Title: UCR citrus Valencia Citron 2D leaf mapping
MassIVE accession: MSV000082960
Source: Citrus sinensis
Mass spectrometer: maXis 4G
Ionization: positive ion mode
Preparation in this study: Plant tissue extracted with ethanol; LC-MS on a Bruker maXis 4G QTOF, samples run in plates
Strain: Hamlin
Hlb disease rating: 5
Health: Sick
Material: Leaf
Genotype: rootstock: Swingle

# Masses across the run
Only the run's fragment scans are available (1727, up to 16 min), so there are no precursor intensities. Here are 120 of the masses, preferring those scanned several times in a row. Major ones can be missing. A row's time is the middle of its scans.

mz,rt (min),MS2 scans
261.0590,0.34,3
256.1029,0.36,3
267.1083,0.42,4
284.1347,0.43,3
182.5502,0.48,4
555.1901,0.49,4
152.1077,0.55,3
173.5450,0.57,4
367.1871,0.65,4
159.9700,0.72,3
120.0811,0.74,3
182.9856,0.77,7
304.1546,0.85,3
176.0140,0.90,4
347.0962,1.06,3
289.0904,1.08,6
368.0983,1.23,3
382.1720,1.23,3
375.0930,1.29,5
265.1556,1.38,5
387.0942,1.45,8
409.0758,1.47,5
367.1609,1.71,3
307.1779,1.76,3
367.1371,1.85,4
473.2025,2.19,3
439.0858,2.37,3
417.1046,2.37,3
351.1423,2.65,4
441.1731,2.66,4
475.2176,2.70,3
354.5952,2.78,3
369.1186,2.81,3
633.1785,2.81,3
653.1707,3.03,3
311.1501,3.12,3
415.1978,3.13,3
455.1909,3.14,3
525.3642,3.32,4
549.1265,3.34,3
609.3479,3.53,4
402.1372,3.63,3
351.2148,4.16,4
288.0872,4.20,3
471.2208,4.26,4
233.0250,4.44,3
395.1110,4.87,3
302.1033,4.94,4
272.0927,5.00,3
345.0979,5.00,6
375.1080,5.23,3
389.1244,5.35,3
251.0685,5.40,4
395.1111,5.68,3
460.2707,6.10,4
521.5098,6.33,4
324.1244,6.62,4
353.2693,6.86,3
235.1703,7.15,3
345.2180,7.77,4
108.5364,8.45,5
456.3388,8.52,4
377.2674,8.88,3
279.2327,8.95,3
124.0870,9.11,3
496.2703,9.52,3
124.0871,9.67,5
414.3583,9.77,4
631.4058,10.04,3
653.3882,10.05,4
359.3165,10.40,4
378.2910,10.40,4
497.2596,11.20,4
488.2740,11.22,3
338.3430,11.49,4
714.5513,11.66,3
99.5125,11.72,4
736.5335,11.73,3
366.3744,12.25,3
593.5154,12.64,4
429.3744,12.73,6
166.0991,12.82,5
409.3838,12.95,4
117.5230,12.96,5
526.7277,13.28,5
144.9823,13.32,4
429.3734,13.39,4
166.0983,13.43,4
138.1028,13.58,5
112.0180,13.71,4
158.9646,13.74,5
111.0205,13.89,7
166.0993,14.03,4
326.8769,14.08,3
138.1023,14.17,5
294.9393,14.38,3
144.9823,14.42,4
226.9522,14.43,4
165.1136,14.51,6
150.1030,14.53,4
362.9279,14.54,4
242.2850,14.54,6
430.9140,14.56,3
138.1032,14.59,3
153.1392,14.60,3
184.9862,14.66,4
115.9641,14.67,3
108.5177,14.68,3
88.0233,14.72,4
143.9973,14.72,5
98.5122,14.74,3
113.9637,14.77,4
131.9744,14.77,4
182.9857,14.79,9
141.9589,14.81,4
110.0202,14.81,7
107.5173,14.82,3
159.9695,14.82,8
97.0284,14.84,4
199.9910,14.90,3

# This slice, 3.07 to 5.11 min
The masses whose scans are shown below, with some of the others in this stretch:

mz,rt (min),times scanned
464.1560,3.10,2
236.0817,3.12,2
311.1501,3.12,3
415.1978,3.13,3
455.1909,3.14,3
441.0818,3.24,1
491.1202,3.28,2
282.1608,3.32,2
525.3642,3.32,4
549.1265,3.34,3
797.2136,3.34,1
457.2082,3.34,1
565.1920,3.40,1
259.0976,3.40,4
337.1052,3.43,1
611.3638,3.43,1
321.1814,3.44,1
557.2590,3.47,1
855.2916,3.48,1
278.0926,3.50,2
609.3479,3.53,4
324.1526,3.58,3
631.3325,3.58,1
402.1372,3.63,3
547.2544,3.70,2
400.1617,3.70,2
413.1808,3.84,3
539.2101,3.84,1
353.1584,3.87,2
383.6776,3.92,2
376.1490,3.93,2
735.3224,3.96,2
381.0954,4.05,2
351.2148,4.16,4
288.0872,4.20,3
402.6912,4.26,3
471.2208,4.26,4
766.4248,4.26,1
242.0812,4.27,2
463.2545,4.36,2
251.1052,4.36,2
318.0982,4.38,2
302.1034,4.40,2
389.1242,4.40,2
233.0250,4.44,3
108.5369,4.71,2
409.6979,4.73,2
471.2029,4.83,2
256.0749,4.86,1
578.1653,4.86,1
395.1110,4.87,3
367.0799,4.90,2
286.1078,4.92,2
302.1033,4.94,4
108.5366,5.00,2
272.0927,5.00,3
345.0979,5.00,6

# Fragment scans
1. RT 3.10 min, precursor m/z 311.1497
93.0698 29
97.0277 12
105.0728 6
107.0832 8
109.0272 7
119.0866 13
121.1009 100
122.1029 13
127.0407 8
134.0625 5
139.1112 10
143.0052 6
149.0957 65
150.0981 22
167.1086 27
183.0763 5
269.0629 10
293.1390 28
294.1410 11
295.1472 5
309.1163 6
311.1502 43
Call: Ion formula C16H23O6+; adduct and structure open. Possibly formed in the source. Estimated probability 1.00.
Fragment ions:
  311.1502 C16H23O6+ precursor
  293.1390 C16H21O5+ (H2O lost)
  149.0957 C10H13O+ (C6H10O5 lost)
  139.1112 C9H15O+ (C7H8O5 lost)
  127.0407 C6H7O3+ (C10H16O3 lost)
  121.1009 C9H13+ (C7H10O6 lost)
  119.0866 C9H11+ (C7H12O6 lost)
  109.0272 C6H5O2+
  97.0277 C5H5O2+
  93.0698 C7H9+

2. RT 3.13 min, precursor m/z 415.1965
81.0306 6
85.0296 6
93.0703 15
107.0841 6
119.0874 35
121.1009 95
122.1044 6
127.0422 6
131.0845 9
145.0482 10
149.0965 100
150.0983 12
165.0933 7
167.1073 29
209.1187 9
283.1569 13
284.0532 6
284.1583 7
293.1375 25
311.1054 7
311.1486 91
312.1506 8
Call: Ion formula C20H31O9+; adduct and structure open. Estimated probability 0.99.
Fragment ions:
  311.1486 C16H23O6+ (C4H8O3 lost)
  293.1375 C16H21O5+ (C4H10O4 lost)
  283.1569 C15H23O5+ (C5H8O4 lost)
  209.1187 C12H17O3+
  167.1073 C10H15O2+
  149.0965 C10H13O+
  131.0845 C10H11+
  121.1009 C9H13+
  93.0703 C7H9+
  85.0296 C4H5O2+

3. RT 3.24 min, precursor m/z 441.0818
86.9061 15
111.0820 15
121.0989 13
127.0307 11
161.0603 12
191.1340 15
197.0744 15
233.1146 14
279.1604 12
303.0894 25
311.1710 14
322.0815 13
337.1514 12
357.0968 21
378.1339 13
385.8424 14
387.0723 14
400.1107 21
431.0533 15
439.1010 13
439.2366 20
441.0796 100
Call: Ion formula probably C20H18NaO10+. This ion alone may not settle the call.

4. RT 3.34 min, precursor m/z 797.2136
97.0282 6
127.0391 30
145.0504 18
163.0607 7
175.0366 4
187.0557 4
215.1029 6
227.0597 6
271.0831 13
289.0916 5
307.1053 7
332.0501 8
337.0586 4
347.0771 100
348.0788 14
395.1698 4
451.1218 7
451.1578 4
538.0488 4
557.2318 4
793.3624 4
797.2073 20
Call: Likely formula C35H40O21 ([M+H]+, ion C35H41O21+). Estimated probability 0.86.
Fragment ions:
  797.2073 C35H41O21+ precursor
  451.1578 C22H27O10+
  451.1218 C21H23O11+
  395.1698 C20H27O8+
  347.0771 C17H15O8+
  307.1053 C12H19O9+
  289.0916 C12H17O8+
  271.0831 C12H15O7+
  163.0607 C6H11O5+
  145.0504 C6H9O4+
  127.0391 C6H7O3+
  97.0282 C5H5O2+

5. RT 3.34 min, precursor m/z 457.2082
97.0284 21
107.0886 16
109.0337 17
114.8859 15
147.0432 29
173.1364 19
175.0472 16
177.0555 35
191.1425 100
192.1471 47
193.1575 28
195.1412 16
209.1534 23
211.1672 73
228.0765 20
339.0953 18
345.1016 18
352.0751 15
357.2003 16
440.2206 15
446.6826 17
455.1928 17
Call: Ion formula C22H33O10+; adduct and structure open. This scan alone may not settle the call.

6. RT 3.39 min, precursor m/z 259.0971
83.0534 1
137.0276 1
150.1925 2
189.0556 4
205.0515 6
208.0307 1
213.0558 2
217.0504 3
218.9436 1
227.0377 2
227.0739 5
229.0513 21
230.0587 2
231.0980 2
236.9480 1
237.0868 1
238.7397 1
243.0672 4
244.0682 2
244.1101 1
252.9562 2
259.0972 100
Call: Likely formula C15H14O4 ([M+H]+, ion C15H15O4+). Estimated probability 0.78. Likely class: Coumarins and derivatives.
Ranked candidates for C15H14O4 [M+H]+:
  Xanthoxyletin, COc1c2c(cc3oc(=O)ccc13)OC(C)(C)C=C2 8%
  5-Methoxyseselin, COc1cc2c(c3oc(=O)ccc13)C=CC(C)(C)O2 5%
  Alloxanthoxyletin, COc1cc2oc(=O)ccc2c2c1C=CC(C)(C)O2 5%
  other 82%
Fragment ions:
  259.0972 C15H15O4+ precursor
  243.0672 C14H11O4+ (CH4 lost)
  229.0513 C13H9O4+ (C2H6 lost)
  217.0504 C12H9O4+ (C3H6 lost)
  213.0558 C13H9O3+ (C2H6O lost)
  205.0515 C11H9O4+ (C4H6 lost)
  189.0556 C11H9O3+ (C4H6O lost)

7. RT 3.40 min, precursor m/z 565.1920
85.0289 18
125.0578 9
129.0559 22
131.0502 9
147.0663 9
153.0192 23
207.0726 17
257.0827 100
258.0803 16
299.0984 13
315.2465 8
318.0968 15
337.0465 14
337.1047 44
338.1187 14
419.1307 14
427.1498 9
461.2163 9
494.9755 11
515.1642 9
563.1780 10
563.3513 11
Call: Ion formula probably C27H33O13+. Estimated probability 0.84.
Ranked candidates for C27H32O13 [M+H]+:
  Pinocembrin 7-rhamnosylglucoside, CC1OC(OC2C(Oc3cc(O)c4c(c3)OC(c3ccccc3)CC4=O)OC(CO)C(O)C2O)C(O)C(O)C1O 20%
  CC1OC(OCC2OC(Oc3cc(O)c4c(c3)OC(c3ccccc3)CC4=O)C(O)C(O)C2O)C(O)C(O)C1O 17%
  CC1OC(OC2C(O)C(CO)OC(Oc3cc(O)c4c(c3)OC(c3ccccc3)CC4=O)C2O)C(O)C(O)C1O 5%
  other 58%
Fragment ions:
  419.1307 C21H23O9+ (C6H10O4 lost)
  337.1047 C20H17O5+
  299.0984 C10H19O10+
  257.0827 C15H13O4+
  153.0192 C7H5O4+
  147.0663 C6H11O4+
  131.0502 C9H7O+
  129.0559 C6H9O3+
  85.0289 C4H5O2+

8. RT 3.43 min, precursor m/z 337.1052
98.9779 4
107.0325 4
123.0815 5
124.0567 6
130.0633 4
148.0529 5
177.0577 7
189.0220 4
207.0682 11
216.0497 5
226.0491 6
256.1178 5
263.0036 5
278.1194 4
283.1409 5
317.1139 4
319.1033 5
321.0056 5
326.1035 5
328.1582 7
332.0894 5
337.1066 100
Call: Ion formula probably C20H17O5+. This scan alone may not settle the call.

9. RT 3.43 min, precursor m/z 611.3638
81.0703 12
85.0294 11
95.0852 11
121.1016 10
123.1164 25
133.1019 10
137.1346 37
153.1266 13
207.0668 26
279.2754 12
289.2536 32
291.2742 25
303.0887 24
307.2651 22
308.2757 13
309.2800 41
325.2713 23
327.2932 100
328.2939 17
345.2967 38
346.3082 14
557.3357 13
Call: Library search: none. No formula scored well. Precursor loses 3 H2O to 557.3357. By mass alone: 133.1019 C10H13+, 121.1016 C9H13+, 85.0294 C4H5O2+, 81.0703 C6H9+.

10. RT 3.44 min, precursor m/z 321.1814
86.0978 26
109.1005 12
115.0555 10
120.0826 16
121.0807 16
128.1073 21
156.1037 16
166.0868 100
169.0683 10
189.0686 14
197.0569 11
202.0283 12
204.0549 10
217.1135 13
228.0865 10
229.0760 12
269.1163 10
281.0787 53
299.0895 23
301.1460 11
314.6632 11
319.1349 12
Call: Likely formula C17H24N2O4 ([M+H]+, ion C17H25N2O4+). This scan alone may not settle the call. Estimated probability 0.78.
Ranked candidates for C17H24N2O4 [M+H]+:
  CC(=O)NC(CC(C)C)C(=O)NC(Cc1ccccc1)C(=O)O 14%
  other 86%
Fragment ions:
  197.0569 C8H9N2O4+ (C9H16 lost)
  189.0686 C15H9+
  166.0868 C9H12NO2+ (C8H13NO2 lost)
  156.1037 C8H14NO2+ (C9H11NO2 lost)
  128.1073 C7H14NO+ (C10H11NO3 lost)
  115.0555 C9H7+
  109.1005 C8H13+
  86.0978 C5H12N+

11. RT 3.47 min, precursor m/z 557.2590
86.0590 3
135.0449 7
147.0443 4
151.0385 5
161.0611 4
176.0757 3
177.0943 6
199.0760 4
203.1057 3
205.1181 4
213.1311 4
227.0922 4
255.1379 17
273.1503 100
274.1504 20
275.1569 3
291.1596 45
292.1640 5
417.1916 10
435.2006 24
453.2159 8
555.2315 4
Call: Likely formula C27H40O12 ([M+H]+, ion C27H41O12+). Estimated probability 0.91.
Fragment ions:
  453.2159 C23H33O9+ (C4H8O3 lost)
  435.2006 C23H31O8+ (C4H10O4 lost)
  291.1596 C17H23O4+
  273.1503 C17H21O3+
  255.1379 C17H19O2+
  227.0922 C11H15O5+
  199.0760 C13H11O2+
  161.0611 C10H9O2+
  151.0385 C8H7O3+
  147.0443 C9H7O2+
  135.0449 C8H7O2+

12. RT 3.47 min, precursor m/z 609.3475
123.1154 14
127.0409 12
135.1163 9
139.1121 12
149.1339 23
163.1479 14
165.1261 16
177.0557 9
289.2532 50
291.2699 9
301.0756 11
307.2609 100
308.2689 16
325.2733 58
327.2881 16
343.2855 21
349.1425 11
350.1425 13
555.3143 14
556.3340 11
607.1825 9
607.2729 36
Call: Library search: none. No formula scored well. Precursor loses 3 H2O to 555.3143. By mass alone: 149.1339 C11H17+.

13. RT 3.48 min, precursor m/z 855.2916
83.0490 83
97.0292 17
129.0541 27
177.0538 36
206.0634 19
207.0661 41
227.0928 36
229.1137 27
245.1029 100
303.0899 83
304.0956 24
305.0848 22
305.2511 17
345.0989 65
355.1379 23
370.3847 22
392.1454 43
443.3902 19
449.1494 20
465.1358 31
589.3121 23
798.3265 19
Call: Likely formula C39H50O21 ([M+H]+, ion C39H51O21+). This scan alone may not settle the call. Estimated probability 0.90.
Fragment ions:
  355.1379 C17H23O8+
  345.0989 C18H17O7+
  305.0848 C12H17O9+
  245.1029 C11H17O6+
  227.0928 C11H15O5+
  207.0661 C11H11O4+
  177.0538 C10H9O3+
  129.0541 C6H9O3+
  97.0292 C5H5O2+
  83.0490 C5H7O+

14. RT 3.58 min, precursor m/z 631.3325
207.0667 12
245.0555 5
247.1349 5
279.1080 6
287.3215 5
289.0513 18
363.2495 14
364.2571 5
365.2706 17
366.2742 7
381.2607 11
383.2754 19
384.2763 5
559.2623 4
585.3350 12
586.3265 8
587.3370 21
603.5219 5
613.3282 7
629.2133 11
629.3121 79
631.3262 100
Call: Ion formula probably C29H52NaO13+. This scan alone may not settle the call.

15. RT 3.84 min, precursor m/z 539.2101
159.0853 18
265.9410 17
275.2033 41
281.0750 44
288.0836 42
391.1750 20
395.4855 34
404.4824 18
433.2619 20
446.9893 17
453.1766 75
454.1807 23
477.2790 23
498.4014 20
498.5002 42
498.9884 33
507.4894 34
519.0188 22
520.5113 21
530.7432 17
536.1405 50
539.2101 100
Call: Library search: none. No formula scored well.

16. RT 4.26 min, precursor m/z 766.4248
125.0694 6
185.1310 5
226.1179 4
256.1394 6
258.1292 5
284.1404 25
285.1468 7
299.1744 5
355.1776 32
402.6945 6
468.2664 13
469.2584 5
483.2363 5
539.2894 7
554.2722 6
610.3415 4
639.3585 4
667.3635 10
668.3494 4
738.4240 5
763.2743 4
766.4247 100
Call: Likely formula C38H55N9O8 ([M+H]+, ion C38H56N9O8+). Estimated probability 0.90. Likely class: Carboxylic acids and derivatives.
Fragment ions:
  766.4247 C38H56N9O8+ precursor
  668.3494 C32H46N9O7+ (C6H10O lost)
  667.3635 C33H47N8O7+ (C5H9NO lost)
  639.3585 C32H47N8O6+ (C6H9NO2 lost)
  284.1404 C16H18N3O2+

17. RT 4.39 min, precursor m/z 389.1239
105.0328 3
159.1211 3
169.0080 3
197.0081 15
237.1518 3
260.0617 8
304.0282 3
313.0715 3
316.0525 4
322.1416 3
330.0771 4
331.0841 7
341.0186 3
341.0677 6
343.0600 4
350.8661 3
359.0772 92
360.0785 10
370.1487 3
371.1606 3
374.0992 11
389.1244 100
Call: Likely formula C20H20O8 ([M+H]+, ion C20H21O8+). Estimated probability 0.96.
Ranked candidates for C20H20O8 [M+H]+:
  5-Demethylnobiletin, COc1ccc(-c2cc(=O)c3c(O)c(OC)c(OC)c(OC)c3o2)cc1OC 10%
  UNII-8YB4C23QVN, COc1ccc(-c2cc(=O)c3c(OC)c(OC)c(O)c(OC)c3o2)cc1OC 7%
  4'-hydroxy-3',5,6,7,8-pentamethoxyflavone, COc1cc(-c2cc(=O)c3c(OC)c(OC)c(OC)c(OC)c3o2)ccc1O 3%
  other 80%
Fragment ions:
  389.1244 C20H21O8+ precursor
  359.0772 C18H15O8+ (C2H6 lost)
  341.0677 C18H13O7+
  331.0841 C17H15O7+ (C3H6O lost)
  197.0081 C8H5O6+ (C12H16O2 lost)

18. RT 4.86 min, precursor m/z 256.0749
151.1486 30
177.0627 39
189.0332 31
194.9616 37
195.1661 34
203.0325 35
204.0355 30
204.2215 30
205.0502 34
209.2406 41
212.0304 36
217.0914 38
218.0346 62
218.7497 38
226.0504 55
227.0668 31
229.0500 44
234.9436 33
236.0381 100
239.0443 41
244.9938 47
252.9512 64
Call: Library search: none. No formula scored well.

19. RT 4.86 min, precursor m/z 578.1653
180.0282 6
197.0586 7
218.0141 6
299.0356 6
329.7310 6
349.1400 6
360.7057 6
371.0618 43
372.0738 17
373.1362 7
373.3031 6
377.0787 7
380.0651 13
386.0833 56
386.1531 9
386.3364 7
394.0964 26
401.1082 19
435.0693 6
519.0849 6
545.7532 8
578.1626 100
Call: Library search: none. Candidate ion formulas, none certain: C30H28NO11+ 0.16.

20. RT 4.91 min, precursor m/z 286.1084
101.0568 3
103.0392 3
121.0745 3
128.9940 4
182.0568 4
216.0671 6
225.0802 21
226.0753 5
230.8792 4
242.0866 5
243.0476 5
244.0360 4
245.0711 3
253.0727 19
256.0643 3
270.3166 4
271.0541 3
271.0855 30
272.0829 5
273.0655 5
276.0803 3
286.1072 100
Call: Likely formula C16H15NO4 ([M+H]+, ion C16H16NO4+). Estimated probability 0.94.
Ranked candidates for C16H15NO4 [M+H]+:
  Arborinine, COc1cc2c(c(O)c1OC)c(=O)c1ccccc1n2C 10%
  1-Hydroxy-3,4-dimethoxy-10-methylacridan-9-one, COc1cc(O)c2c(=O)c3ccccc3n(C)c2c1OC 7%
  2-hydroxy-1,3-dimethoxy-10-methylacridin-9-one, COc1cc2c(c(OC)c1O)c(=O)c1ccccc1n2C 6%
  3-hydroxy-1,4-dimethoxy-10-methylacridin-9-one, COc1cc(O)c(OC)c2c1c(=O)c1ccccc1n2C 3%
  other 74%
Fragment ions:
  286.1072 C16H16NO4+ precursor
  216.0671 C12H10NO3+ (C4H6O lost)
  103.0392 C4H7O3+ (C12H9NO lost)

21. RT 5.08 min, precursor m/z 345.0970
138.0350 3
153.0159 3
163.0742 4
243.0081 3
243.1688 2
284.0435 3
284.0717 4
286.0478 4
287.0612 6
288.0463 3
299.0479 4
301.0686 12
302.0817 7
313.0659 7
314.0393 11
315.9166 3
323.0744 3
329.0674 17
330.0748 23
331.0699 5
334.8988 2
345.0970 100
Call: Likely formula C18H16O7 ([M+H]+, ion C18H17O7+). Estimated probability 0.91. Likely class: Flavonoids.
Fragment ions:
  345.0970 C18H17O7+ precursor
  329.0674 C17H13O7+ (CH4 lost)
  301.0686 C16H13O6+ (C2H4O lost)
  163.0742 C10H11O2+ (C8H6O5 lost)

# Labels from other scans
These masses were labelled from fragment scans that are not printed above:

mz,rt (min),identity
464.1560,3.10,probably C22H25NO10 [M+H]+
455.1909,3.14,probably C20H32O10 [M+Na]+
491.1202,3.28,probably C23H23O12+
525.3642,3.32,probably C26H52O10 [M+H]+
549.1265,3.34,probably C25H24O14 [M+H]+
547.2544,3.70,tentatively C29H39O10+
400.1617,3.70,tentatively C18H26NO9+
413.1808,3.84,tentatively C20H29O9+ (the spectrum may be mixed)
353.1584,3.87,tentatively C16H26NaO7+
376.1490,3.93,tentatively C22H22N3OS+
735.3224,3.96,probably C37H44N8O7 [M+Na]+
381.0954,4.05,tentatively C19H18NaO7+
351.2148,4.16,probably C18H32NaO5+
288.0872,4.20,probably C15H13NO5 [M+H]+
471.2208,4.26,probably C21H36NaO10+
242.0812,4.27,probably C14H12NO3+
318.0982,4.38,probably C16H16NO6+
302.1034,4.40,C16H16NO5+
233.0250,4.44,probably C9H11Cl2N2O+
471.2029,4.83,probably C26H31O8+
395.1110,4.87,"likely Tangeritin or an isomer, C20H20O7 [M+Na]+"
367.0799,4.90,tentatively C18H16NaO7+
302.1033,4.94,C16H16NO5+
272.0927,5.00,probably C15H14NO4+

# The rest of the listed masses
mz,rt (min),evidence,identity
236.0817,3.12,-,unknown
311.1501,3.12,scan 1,C16H23O6+
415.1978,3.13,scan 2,C20H31O9+
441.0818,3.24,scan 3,tentatively C20H18NaO10+
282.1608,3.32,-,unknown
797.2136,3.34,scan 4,probably C35H40O21 [M+H]+
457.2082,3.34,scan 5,probably C22H33O10+
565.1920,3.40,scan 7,tentatively C27H33O13+
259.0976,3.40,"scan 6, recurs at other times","probably C15H14O4 [M+H]+ (perhaps background, or a peak's tail)"
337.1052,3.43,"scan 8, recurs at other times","tentatively C20H17O5+ (perhaps background, or a peak's tail)"
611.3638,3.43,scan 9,unknown
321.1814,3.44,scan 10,probably C17H24N2O4 [M+H]+
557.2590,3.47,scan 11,probably C27H40O12 [M+H]+
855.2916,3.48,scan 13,probably C39H50O21 [M+H]+
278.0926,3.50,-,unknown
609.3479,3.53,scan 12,unknown
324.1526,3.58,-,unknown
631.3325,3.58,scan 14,tentatively C29H52NaO13+
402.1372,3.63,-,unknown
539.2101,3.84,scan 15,unknown
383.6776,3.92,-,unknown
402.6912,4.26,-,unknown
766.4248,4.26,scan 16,probably C38H55N9O8 [M+H]+
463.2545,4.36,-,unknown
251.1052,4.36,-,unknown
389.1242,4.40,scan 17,probably C20H20O8 [M+H]+
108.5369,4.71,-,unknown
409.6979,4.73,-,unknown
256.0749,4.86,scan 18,unknown
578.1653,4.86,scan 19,unknown
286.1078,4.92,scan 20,probably C16H15NO4 [M+H]+
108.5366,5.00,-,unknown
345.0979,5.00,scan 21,probably C18H16O7 [M+H]+